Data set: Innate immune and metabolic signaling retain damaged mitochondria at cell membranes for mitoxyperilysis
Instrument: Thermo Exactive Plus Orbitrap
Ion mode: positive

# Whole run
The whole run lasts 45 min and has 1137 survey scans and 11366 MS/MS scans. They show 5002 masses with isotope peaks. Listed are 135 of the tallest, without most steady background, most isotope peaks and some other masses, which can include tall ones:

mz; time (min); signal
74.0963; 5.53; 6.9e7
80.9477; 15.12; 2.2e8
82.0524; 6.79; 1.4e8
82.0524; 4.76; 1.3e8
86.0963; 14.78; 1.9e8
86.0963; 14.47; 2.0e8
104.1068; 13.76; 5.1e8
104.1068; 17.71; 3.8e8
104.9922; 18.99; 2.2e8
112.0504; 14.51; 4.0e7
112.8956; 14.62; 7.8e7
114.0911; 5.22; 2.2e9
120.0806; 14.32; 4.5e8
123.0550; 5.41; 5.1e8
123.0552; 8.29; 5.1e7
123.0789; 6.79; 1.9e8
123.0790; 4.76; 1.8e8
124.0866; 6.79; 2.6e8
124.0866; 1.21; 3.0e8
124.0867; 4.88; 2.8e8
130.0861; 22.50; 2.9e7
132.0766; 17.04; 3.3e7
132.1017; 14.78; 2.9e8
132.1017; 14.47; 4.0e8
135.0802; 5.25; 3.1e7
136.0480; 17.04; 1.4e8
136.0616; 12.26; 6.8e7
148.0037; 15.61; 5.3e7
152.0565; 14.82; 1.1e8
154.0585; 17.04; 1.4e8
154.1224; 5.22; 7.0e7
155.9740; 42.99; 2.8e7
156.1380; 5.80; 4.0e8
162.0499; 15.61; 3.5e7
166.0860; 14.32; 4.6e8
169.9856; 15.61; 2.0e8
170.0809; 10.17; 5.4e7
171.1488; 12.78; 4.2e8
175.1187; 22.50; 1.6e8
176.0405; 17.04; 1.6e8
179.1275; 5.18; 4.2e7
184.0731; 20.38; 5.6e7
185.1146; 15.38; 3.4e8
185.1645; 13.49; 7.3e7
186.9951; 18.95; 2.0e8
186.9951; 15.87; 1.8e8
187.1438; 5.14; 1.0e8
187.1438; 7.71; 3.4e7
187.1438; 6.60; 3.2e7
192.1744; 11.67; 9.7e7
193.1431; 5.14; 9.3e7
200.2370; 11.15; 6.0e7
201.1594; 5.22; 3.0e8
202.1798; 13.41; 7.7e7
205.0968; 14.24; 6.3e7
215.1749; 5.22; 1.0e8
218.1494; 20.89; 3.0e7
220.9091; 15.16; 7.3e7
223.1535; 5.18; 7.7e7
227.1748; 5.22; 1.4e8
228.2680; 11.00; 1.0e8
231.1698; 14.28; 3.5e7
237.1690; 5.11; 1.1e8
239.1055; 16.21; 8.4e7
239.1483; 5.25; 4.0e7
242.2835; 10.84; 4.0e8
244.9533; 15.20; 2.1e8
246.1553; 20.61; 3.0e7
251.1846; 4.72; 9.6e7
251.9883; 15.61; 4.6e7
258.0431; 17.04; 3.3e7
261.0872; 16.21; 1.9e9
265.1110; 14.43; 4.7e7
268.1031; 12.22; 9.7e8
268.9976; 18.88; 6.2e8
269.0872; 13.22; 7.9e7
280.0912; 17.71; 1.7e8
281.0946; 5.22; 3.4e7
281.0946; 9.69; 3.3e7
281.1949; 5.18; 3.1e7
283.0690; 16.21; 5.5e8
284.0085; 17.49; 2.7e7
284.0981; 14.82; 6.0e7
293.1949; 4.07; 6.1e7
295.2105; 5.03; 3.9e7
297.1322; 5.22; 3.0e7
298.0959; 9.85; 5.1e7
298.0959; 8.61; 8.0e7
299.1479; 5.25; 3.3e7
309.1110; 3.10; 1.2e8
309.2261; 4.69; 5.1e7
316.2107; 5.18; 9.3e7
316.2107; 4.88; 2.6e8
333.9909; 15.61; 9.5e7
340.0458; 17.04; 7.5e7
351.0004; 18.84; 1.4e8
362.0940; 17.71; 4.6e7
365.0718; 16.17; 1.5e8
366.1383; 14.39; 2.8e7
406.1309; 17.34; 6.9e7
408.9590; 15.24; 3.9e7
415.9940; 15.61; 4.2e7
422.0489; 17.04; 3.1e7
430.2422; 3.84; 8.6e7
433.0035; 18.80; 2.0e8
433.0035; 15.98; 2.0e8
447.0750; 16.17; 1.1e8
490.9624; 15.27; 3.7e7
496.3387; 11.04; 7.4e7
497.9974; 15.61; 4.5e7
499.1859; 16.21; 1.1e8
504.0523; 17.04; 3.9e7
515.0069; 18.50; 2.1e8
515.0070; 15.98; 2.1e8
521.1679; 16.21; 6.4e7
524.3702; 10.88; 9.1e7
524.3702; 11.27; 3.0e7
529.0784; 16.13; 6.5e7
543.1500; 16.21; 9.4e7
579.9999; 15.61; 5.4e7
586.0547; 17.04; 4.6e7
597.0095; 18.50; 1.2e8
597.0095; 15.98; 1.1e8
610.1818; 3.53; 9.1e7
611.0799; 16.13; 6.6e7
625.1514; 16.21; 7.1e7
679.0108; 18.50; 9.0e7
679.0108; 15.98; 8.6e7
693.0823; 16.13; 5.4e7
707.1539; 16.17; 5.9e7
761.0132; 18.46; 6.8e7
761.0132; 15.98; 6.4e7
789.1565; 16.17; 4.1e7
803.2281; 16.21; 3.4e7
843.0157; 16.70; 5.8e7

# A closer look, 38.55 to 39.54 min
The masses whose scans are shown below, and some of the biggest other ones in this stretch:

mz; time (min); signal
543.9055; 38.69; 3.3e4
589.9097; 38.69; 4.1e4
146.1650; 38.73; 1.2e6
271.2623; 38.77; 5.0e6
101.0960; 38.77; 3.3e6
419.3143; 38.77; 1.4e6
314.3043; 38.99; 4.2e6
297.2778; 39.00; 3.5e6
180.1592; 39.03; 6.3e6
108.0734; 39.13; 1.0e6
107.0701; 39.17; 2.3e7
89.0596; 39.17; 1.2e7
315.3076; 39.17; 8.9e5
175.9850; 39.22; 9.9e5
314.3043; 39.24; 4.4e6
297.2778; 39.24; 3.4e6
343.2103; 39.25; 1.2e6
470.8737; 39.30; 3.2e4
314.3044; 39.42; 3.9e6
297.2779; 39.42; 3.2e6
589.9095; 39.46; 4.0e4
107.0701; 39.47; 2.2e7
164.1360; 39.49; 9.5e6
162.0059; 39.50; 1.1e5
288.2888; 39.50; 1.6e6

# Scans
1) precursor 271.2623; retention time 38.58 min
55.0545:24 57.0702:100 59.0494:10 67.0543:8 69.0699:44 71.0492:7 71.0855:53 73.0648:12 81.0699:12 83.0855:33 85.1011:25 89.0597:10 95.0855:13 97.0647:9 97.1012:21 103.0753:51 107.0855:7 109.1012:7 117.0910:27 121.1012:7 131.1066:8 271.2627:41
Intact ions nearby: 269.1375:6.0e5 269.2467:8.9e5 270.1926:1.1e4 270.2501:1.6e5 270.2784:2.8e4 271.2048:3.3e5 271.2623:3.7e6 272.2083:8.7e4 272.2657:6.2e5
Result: The ion is C17H35O2+. Class: Fatty Acyls.
Fragment ions:
271.2627 precursor
131.1066 C7H15O2+
121.1012 C9H13+
117.0910 C6H13O2+
109.1012 C8H13+
107.0855 C8H11+
103.0753 C5H11O2+
97.1012 C7H13+
97.0647 C6H9O+
95.0855 C7H11+
85.1011 C6H13+
83.0855 C6H11+
81.0699 C6H9+
73.0648 C4H9O+
71.0855 C5H11+
71.0492 C4H7O+
69.0699 C5H9+
67.0543 C5H7+
59.0494 C3H7O+
57.0702 C4H9+
55.0545 C4H7+

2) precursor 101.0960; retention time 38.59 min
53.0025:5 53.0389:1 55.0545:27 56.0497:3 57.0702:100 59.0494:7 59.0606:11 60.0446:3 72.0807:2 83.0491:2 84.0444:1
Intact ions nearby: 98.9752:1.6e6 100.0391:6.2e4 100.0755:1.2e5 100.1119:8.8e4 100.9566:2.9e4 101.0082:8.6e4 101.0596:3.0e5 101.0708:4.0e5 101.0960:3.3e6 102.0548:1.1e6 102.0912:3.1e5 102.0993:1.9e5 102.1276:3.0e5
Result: C6H13O+; most likely C6H12O as [M+H]+. No structure assigned. Class: Organooxygen compounds.
Fragment ions:
59.0494 C3H7O+ loss of C3H6
57.0702 C4H9+ loss of C2H4O
55.0545 C4H7+ loss of C2H6O
Candidates, with the chance of each:
n-Butyl vinyl ether, C=COCCCC as [M+H]+: 16%
2-Butoxyethanol, CCCCOCCO as [M+H-H2O]+: 4%
1-ethenoxy-2-methylpropane, C=COCC(C)C as [M+H]+: 4%
3-methylpentanal, CCC(C)CC=O as [M+H]+: 3%
3,3-Dimethylbutyraldehyde, CC(C)(C)CC=O as [M+H]+: 3%
none of these: 70%

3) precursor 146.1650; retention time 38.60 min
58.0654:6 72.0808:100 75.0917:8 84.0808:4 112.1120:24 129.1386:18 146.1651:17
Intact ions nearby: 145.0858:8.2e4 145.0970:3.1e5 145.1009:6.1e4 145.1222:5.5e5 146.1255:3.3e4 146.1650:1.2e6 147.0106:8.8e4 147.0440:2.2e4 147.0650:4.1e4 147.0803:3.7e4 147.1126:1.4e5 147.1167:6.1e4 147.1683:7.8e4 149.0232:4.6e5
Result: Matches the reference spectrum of spermidine. Formula C7H19N3, ion [M+H]+, structure NCCCCNCCCN. Belongs to Organic nitrogen compounds > Organonitrogen compounds.
Fragment ions:
146.1651 precursor
129.1386 C7H17N2+ loss of NH3
75.0917 C3H11N2+ loss of C4H9N
72.0808 C4H10N+ from *CCCCN
58.0654 C3H8N+ loss of C4H12N2

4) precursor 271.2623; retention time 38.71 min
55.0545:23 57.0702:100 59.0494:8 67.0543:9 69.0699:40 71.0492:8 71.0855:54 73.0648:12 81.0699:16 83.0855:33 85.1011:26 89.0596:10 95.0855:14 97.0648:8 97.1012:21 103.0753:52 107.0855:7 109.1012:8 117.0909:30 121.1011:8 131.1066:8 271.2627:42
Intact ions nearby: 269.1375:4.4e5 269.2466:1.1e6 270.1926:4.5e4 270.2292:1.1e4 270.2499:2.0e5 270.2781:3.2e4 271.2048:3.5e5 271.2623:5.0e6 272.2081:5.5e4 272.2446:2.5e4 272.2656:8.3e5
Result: The ion is C17H35O2+. Class: Fatty Acyls.
Fragment ions:
271.2627 precursor
131.1066 C7H15O2+
121.1011 C9H13+
117.0909 C6H13O2+
109.1012 C8H13+
107.0855 C8H11+
103.0753 C5H11O2+
97.1012 C7H13+
97.0648 C6H9O+
95.0855 C7H11+
85.1011 C6H13+
83.0855 C6H11+
81.0699 C6H9+
73.0648 C4H9O+
71.0855 C5H11+
71.0492 C4H7O+
69.0699 C5H9+
67.0543 C5H7+
59.0494 C3H7O+
57.0702 C4H9+
55.0545 C4H7+

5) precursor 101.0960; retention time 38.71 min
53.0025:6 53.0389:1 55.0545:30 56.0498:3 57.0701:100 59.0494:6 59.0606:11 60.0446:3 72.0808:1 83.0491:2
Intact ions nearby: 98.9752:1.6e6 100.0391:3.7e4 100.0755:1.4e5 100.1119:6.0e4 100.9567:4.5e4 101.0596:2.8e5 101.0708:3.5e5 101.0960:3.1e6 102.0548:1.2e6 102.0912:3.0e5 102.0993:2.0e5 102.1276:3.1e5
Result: C6H13O+; most likely C6H12O as [M+H]+. No structure assigned. Class: Organooxygen compounds.
Fragment ions:
59.0494 C3H7O+ loss of C3H6
57.0701 C4H9+ loss of C2H4O
55.0545 C4H7+ loss of C2H6O
Candidates, with the chance of each:
n-Butyl vinyl ether, C=COCCCC as [M+H]+: 16%
2-Butoxyethanol, CCCCOCCO as [M+H-H2O]+: 4%
1-ethenoxy-2-methylpropane, C=COCC(C)C as [M+H]+: 4%
3-methylpentanal, CCC(C)CC=O as [M+H]+: 3%
3,3-Dimethylbutyraldehyde, CC(C)(C)CC=O as [M+H]+: 3%
none of these: 70%

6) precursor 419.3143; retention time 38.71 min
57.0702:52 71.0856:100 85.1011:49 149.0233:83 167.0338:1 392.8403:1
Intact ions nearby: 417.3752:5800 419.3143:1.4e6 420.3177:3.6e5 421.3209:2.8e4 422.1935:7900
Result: Formula only (level 4): ion C26H43O4+; adduct uncertain.
Fragment ions:
149.0233 C8H5O3+
85.1011 C6H13+
71.0856 C5H11+
57.0702 C4H9+

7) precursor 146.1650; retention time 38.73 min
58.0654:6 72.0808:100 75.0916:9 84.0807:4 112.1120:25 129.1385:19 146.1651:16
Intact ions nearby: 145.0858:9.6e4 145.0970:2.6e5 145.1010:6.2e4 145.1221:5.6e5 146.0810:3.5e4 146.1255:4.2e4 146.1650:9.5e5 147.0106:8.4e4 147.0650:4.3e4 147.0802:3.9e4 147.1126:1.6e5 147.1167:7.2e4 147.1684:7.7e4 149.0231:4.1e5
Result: Putatively spermidine (C7H19N3, [M+H]+): NCCCNCCCCN. (Organic nitrogen compounds > Organonitrogen compounds).
Fragment ions:
146.1651 precursor
129.1385 C7H17N2+ loss of NH3
75.0916 C3H11N2+ loss of C4H9N
72.0808 C4H10N+ from *CCCCN
58.0654 C3H8N+ loss of C4H12N2

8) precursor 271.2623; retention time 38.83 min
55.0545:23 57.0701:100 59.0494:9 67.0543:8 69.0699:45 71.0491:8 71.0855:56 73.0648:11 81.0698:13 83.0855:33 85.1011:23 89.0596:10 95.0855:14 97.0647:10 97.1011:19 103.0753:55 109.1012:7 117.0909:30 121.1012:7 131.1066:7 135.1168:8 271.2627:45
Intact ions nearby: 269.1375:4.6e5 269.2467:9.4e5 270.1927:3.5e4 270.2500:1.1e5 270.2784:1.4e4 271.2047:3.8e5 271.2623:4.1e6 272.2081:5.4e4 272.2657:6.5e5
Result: The ion is C17H35O2+. Class: Fatty Acyls.
Fragment ions:
271.2627 precursor
135.1168 C10H15+
131.1066 C7H15O2+
121.1012 C9H13+
117.0909 C6H13O2+
109.1012 C8H13+
103.0753 C5H11O2+
97.1011 C7H13+
97.0647 C6H9O+
95.0855 C7H11+
85.1011 C6H13+
83.0855 C6H11+
81.0698 C6H9+
73.0648 C4H9O+
71.0855 C5H11+
71.0491 C4H7O+
69.0699 C5H9+
67.0543 C5H7+
59.0494 C3H7O+
57.0701 C4H9+
55.0545 C4H7+

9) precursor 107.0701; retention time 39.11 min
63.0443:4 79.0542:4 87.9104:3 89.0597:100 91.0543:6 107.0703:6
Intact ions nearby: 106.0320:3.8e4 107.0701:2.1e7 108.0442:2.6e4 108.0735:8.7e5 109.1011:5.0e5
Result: Likely Diethylene glycol, OCCOCCO (C4H10O3, [M+H]+). Class: Organooxygen compounds.
Fragment ions:
107.0703 precursor
89.0597 C4H9O2+ loss of H2O
Candidates for C4H10O3 [M+H]+, with the chance of each:
Diethylene glycol, OCCOCCO: 71%
none of these: 29%

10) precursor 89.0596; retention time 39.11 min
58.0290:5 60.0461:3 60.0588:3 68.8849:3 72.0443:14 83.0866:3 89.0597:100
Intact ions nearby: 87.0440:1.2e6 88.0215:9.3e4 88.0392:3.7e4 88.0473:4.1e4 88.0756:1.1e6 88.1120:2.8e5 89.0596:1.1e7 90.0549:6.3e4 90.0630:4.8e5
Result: Best ion formula, uncertain: C4H9O2+. Another ion of the same compound would help confirm this.

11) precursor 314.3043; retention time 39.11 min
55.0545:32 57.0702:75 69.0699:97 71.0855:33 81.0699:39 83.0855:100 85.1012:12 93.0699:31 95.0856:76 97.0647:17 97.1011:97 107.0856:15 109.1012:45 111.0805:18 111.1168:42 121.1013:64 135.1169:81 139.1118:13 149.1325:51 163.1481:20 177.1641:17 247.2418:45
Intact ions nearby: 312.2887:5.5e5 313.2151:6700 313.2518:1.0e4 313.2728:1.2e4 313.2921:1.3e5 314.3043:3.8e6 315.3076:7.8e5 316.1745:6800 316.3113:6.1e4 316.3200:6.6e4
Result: C19H40NO2+; most likely C19H36O2 as [M+NH4]+. No structure assigned. Class: Fatty Acyls.
Fragment ions:
247.2418 C18H31+
163.1481 C12H19+
149.1325 C11H17+
139.1118 C9H15O+
135.1169 C10H15+
121.1013 C9H13+
111.1168 C8H15+
111.0805 C7H11O+
109.1012 C8H13+
107.0856 C8H11+
97.1011 C7H13+
97.0647 C6H9O+
95.0856 C7H11+
93.0699 C7H9+
85.1012 C6H13+
83.0855 C6H11+
81.0699 C6H9+
71.0855 C5H11+
69.0699 C5H9+
57.0702 C4H9+
55.0545 C4H7+

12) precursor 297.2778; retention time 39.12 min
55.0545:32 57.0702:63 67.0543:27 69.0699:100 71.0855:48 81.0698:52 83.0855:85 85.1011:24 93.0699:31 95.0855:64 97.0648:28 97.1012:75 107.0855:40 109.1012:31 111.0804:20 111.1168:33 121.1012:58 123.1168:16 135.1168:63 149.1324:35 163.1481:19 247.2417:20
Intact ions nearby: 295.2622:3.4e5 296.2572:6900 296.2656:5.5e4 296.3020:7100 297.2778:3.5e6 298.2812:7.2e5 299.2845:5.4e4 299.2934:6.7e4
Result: A weak lead: FA 18:1 methyl ester, C19H36O2, [M+H]+.
Fragment ions:
247.2417 C18H31+
163.1481 C12H19+
149.1324 C11H17+
135.1168 C10H15+
123.1168 C9H15+
121.1012 C9H13+
111.1168 C8H15+
111.0804 C7H11O+
109.1012 C8H13+
107.0855 C8H11+
97.1012 C7H13+
97.0648 C6H9O+
95.0855 C7H11+
93.0699 C7H9+
85.1011 C6H13+
83.0855 C6H11+
81.0698 C6H9+
71.0855 C5H11+
69.0699 C5H9+
67.0543 C5H7+
57.0702 C4H9+
55.0545 C4H7+

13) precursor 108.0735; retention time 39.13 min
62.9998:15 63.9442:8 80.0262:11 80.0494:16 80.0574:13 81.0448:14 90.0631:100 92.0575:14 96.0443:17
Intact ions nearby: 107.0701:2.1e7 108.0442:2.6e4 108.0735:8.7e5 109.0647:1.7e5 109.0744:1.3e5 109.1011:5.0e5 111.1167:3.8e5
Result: The ion is C4H11O3+. The selected precursor is its M+1 isotope peak.

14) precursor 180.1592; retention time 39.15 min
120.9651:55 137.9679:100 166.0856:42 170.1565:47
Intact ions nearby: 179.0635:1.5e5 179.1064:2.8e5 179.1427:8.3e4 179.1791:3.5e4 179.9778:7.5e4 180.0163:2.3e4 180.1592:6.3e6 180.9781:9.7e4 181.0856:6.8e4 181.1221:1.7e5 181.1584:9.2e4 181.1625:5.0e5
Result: Likely inorganic or metal-containing ion. A better scan would help confirm this.

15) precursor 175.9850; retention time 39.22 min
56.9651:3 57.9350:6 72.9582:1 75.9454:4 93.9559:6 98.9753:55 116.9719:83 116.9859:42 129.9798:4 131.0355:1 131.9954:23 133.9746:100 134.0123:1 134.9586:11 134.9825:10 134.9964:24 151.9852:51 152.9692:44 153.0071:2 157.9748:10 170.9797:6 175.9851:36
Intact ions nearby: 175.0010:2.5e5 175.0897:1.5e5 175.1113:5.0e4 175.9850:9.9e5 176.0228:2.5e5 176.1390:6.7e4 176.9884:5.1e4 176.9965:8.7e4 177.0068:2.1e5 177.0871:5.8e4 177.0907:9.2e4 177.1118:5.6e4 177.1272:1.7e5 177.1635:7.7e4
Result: Likely inorganic or metal-containing ion.

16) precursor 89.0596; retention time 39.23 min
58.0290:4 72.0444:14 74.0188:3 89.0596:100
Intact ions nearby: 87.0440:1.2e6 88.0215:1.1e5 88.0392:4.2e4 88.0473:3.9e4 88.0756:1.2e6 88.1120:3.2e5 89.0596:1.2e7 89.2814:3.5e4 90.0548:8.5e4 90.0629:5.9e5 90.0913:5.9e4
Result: Best ion formula, uncertain: C4H9O2+.

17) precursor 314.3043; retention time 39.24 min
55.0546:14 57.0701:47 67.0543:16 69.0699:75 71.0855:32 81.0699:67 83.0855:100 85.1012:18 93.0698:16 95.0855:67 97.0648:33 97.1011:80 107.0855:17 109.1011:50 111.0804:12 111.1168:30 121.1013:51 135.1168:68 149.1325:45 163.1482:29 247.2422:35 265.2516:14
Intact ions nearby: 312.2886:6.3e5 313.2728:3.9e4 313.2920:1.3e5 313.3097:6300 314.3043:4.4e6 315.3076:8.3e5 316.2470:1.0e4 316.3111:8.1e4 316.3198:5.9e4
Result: C19H40NO2+; most likely C19H36O2 as [M+NH4]+. No structure assigned. Class: Fatty Acyls.
Fragment ions:
265.2516 C18H33O+
247.2422 C18H31+
163.1482 C12H19+
149.1325 C11H17+
135.1168 C10H15+
121.1013 C9H13+
111.1168 C8H15+
111.0804 C7H11O+
109.1011 C8H13+
107.0855 C8H11+
97.1011 C7H13+
97.0648 C6H9O+
95.0855 C7H11+
93.0698 C7H9+
85.1012 C6H13+
83.0855 C6H11+
81.0699 C6H9+
71.0855 C5H11+
69.0699 C5H9+
67.0543 C5H7+
57.0701 C4H9+
55.0546 C4H7+

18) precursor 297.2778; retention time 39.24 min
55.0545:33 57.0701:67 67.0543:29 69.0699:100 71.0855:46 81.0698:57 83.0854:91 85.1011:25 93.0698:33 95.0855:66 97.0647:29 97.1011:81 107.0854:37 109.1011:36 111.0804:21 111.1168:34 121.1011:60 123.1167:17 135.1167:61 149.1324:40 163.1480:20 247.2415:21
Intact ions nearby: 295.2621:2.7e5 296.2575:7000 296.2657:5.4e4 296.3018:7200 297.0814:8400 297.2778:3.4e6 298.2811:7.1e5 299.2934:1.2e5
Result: A weak lead: FA 18:1 methyl ester, C19H36O2, [M+H]+.
Fragment ions:
247.2415 C18H31+
163.1480 C12H19+
149.1324 C11H17+
135.1167 C10H15+
123.1167 C9H15+
121.1011 C9H13+
111.1168 C8H15+
111.0804 C7H11O+
109.1011 C8H13+
107.0854 C8H11+
97.1011 C7H13+
97.0647 C6H9O+
95.0855 C7H11+
93.0698 C7H9+
85.1011 C6H13+
83.0854 C6H11+
81.0698 C6H9+
71.0855 C5H11+
69.0699 C5H9+
67.0543 C5H7+
57.0701 C4H9+
55.0545 C4H7+

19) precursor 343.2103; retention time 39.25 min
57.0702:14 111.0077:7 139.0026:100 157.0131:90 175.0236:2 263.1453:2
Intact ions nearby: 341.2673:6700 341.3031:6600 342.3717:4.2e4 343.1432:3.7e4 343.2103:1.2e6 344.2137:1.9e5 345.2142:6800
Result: Tentatively tributyl (Z)-prop-1-ene-1,2,3-tricarboxylate, CCCCOC(=O)C=C(CC(=O)OCCCC)C(=O)OCCCC or a related isomer (C18H30O6, [M+H]+). Class: Carboxylic acids and derivatives.
Fragment ions:
157.0131 C6H5O5+
111.0077 C5H3O3+
57.0702 C4H9+

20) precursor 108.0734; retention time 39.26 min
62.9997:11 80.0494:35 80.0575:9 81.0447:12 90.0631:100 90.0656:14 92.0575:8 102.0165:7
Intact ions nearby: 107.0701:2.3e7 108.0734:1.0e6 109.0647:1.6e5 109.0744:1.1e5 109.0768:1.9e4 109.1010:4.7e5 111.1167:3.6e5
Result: The ion is C4H11O3+. The selected precursor is its M+1 isotope peak.

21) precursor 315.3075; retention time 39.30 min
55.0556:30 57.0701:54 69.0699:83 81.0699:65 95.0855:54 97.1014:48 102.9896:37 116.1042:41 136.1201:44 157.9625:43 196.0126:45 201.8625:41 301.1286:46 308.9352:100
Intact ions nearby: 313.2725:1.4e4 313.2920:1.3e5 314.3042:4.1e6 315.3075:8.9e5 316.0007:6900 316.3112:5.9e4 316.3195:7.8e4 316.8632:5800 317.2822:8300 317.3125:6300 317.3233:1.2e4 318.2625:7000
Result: The ion is C19H40NO2+. The selected precursor is its M+1 isotope peak.

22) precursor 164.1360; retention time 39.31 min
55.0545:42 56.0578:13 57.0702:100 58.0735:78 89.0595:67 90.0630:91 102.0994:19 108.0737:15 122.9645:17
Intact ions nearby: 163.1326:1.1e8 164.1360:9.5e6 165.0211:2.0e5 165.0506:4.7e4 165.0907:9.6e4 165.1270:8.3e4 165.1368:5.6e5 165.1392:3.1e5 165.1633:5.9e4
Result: Neutral losses: C4H8 to 108.0737.

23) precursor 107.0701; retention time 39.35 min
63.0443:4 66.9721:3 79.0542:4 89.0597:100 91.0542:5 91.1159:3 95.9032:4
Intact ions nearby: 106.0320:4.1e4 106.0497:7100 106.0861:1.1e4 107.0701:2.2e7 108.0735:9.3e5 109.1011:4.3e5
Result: Likely Diethylene glycol, OCCOCCO (C4H10O3, [M+H]+). Class: Organooxygen compounds.
Fragment ions:
89.0597 C4H9O2+ loss of H2O
63.0443 C2H7O2+ loss of C2H4O
Candidates for C4H10O3 [M+H]+, with the chance of each:
Diethylene glycol, OCCOCCO: 71%
none of these: 29%

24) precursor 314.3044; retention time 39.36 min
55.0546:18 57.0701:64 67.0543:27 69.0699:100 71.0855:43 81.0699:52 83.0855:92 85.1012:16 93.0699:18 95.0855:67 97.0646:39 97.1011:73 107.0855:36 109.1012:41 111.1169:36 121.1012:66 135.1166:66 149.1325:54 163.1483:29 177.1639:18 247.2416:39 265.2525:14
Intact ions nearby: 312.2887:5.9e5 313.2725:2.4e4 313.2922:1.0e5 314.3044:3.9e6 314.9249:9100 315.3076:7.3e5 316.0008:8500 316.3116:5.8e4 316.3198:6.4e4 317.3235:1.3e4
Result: C19H40NO2+; most likely C19H36O2 as [M+NH4]+. No structure assigned. Class: Fatty Acyls.
Fragment ions:
265.2525 C18H33O+
247.2416 C18H31+
163.1483 C12H19+
149.1325 C11H17+
135.1166 C10H15+
121.1012 C9H13+
111.1169 C8H15+
109.1012 C8H13+
107.0855 C8H11+
97.1011 C7H13+
97.0646 C6H9O+
95.0855 C7H11+
93.0699 C7H9+
85.1012 C6H13+
83.0855 C6H11+
81.0699 C6H9+
71.0855 C5H11+
69.0699 C5H9+
67.0543 C5H7+
57.0701 C4H9+
55.0546 C4H7+

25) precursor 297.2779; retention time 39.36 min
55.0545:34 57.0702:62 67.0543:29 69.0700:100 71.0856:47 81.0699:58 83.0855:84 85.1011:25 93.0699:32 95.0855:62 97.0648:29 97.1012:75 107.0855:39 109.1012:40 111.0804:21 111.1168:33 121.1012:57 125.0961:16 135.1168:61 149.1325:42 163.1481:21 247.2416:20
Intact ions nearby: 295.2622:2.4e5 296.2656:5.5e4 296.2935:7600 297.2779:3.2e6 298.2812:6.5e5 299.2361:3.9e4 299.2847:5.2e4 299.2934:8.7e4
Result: A weak lead: FA 18:1 methyl ester, C19H36O2, [M+H]+.
Fragment ions:
247.2416 C18H31+
163.1481 C12H19+
149.1325 C11H17+
135.1168 C10H15+
125.0961 C8H13O+
121.1012 C9H13+
111.1168 C8H15+
111.0804 C7H11O+
109.1012 C8H13+
107.0855 C8H11+
97.1012 C7H13+
97.0648 C6H9O+
95.0855 C7H11+
93.0699 C7H9+
85.1011 C6H13+
83.0855 C6H11+
81.0699 C6H9+
71.0856 C5H11+
69.0700 C5H9+
67.0543 C5H7+
57.0702 C4H9+
55.0545 C4H7+

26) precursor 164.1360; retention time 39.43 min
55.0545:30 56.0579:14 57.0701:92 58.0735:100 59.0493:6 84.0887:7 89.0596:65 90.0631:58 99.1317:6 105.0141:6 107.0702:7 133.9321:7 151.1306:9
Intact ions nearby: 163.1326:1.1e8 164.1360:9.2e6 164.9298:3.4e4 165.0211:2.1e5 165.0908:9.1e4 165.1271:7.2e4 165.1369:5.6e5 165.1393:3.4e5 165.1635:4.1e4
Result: No confident match or formula.

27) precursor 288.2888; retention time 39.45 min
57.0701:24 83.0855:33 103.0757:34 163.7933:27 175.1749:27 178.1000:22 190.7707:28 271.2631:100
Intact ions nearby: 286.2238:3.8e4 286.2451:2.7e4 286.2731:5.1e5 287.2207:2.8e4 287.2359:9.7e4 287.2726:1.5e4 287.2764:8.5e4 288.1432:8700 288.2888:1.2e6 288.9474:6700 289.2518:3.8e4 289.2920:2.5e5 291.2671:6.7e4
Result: Tentatively FA 17:0, CCCCCCCCCCCCCCCCC(=O)O or a related isomer (C17H34O2, [M+NH4]+).
Fragment ions:
271.2631 C17H35O2+ loss of NH3
103.0757 C5H11O2+
83.0855 C6H11+
57.0701 C4H9+

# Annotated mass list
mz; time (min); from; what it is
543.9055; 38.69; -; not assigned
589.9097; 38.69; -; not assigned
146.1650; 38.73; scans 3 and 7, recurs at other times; putatively spermidine, C7H19N3 [M+H]+ (perhaps background, or a peak's tail)
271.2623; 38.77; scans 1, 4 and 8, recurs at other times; C17H35O2+ (perhaps background, or a peak's tail)
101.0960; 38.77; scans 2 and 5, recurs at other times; probably C6H12O [M+H]+ (perhaps background, or a peak's tail)
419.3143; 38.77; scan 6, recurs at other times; C26H43O4+ (perhaps background, or a peak's tail)
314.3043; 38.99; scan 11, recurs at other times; probably C19H36O2 [M+NH4]+ (perhaps background, or a peak's tail)
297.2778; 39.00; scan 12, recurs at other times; tentatively FA 18:1 methyl ester, C19H36O2 [M+H]+ (perhaps background, or a peak's tail)
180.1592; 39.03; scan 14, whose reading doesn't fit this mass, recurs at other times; not assigned (perhaps background, or a peak's tail)
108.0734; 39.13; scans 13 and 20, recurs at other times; perhaps an isotope peak of C4H11O3+ (perhaps background, or a peak's tail)
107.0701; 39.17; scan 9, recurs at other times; likely Diethylene glycol, C4H10O3 [M+H]+, usually a lab contaminant (perhaps background, or a peak's tail)
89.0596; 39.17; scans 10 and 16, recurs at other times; tentatively C4H9O2+ (perhaps background, or a peak's tail)
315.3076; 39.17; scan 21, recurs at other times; perhaps an isotope peak of C19H40NO2+ (perhaps background, or a peak's tail)
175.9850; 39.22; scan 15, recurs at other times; probably an inorganic or metal-containing ion (perhaps background, or a peak's tail)
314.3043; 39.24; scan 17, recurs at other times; probably C19H36O2 [M+NH4]+ (perhaps background, or a peak's tail)
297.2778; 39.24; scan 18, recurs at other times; tentatively FA 18:1 methyl ester, C19H36O2 [M+H]+ (perhaps background, or a peak's tail)
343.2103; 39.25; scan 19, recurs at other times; tentatively tributyl (Z)-prop-1-ene-1,2,3-tricarboxylate or an isomer, C18H30O6 [M+H]+, usually a lab contaminant (perhaps background, or a peak's tail)
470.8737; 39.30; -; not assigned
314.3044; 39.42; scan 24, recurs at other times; probably C19H36O2 [M+NH4]+ (perhaps background, or a peak's tail)
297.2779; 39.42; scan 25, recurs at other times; tentatively FA 18:1 methyl ester, C19H36O2 [M+H]+ (perhaps background, or a peak's tail)
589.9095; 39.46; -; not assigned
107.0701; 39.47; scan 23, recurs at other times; likely Diethylene glycol, C4H10O3 [M+H]+, usually a lab contaminant (perhaps background, or a peak's tail)
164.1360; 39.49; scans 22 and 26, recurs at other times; not assigned (perhaps background, or a peak's tail)
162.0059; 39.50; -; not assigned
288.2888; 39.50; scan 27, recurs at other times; tentatively FA 17:0 or an isomer, C17H34O2 [M+NH4]+ (perhaps background, or a peak's tail)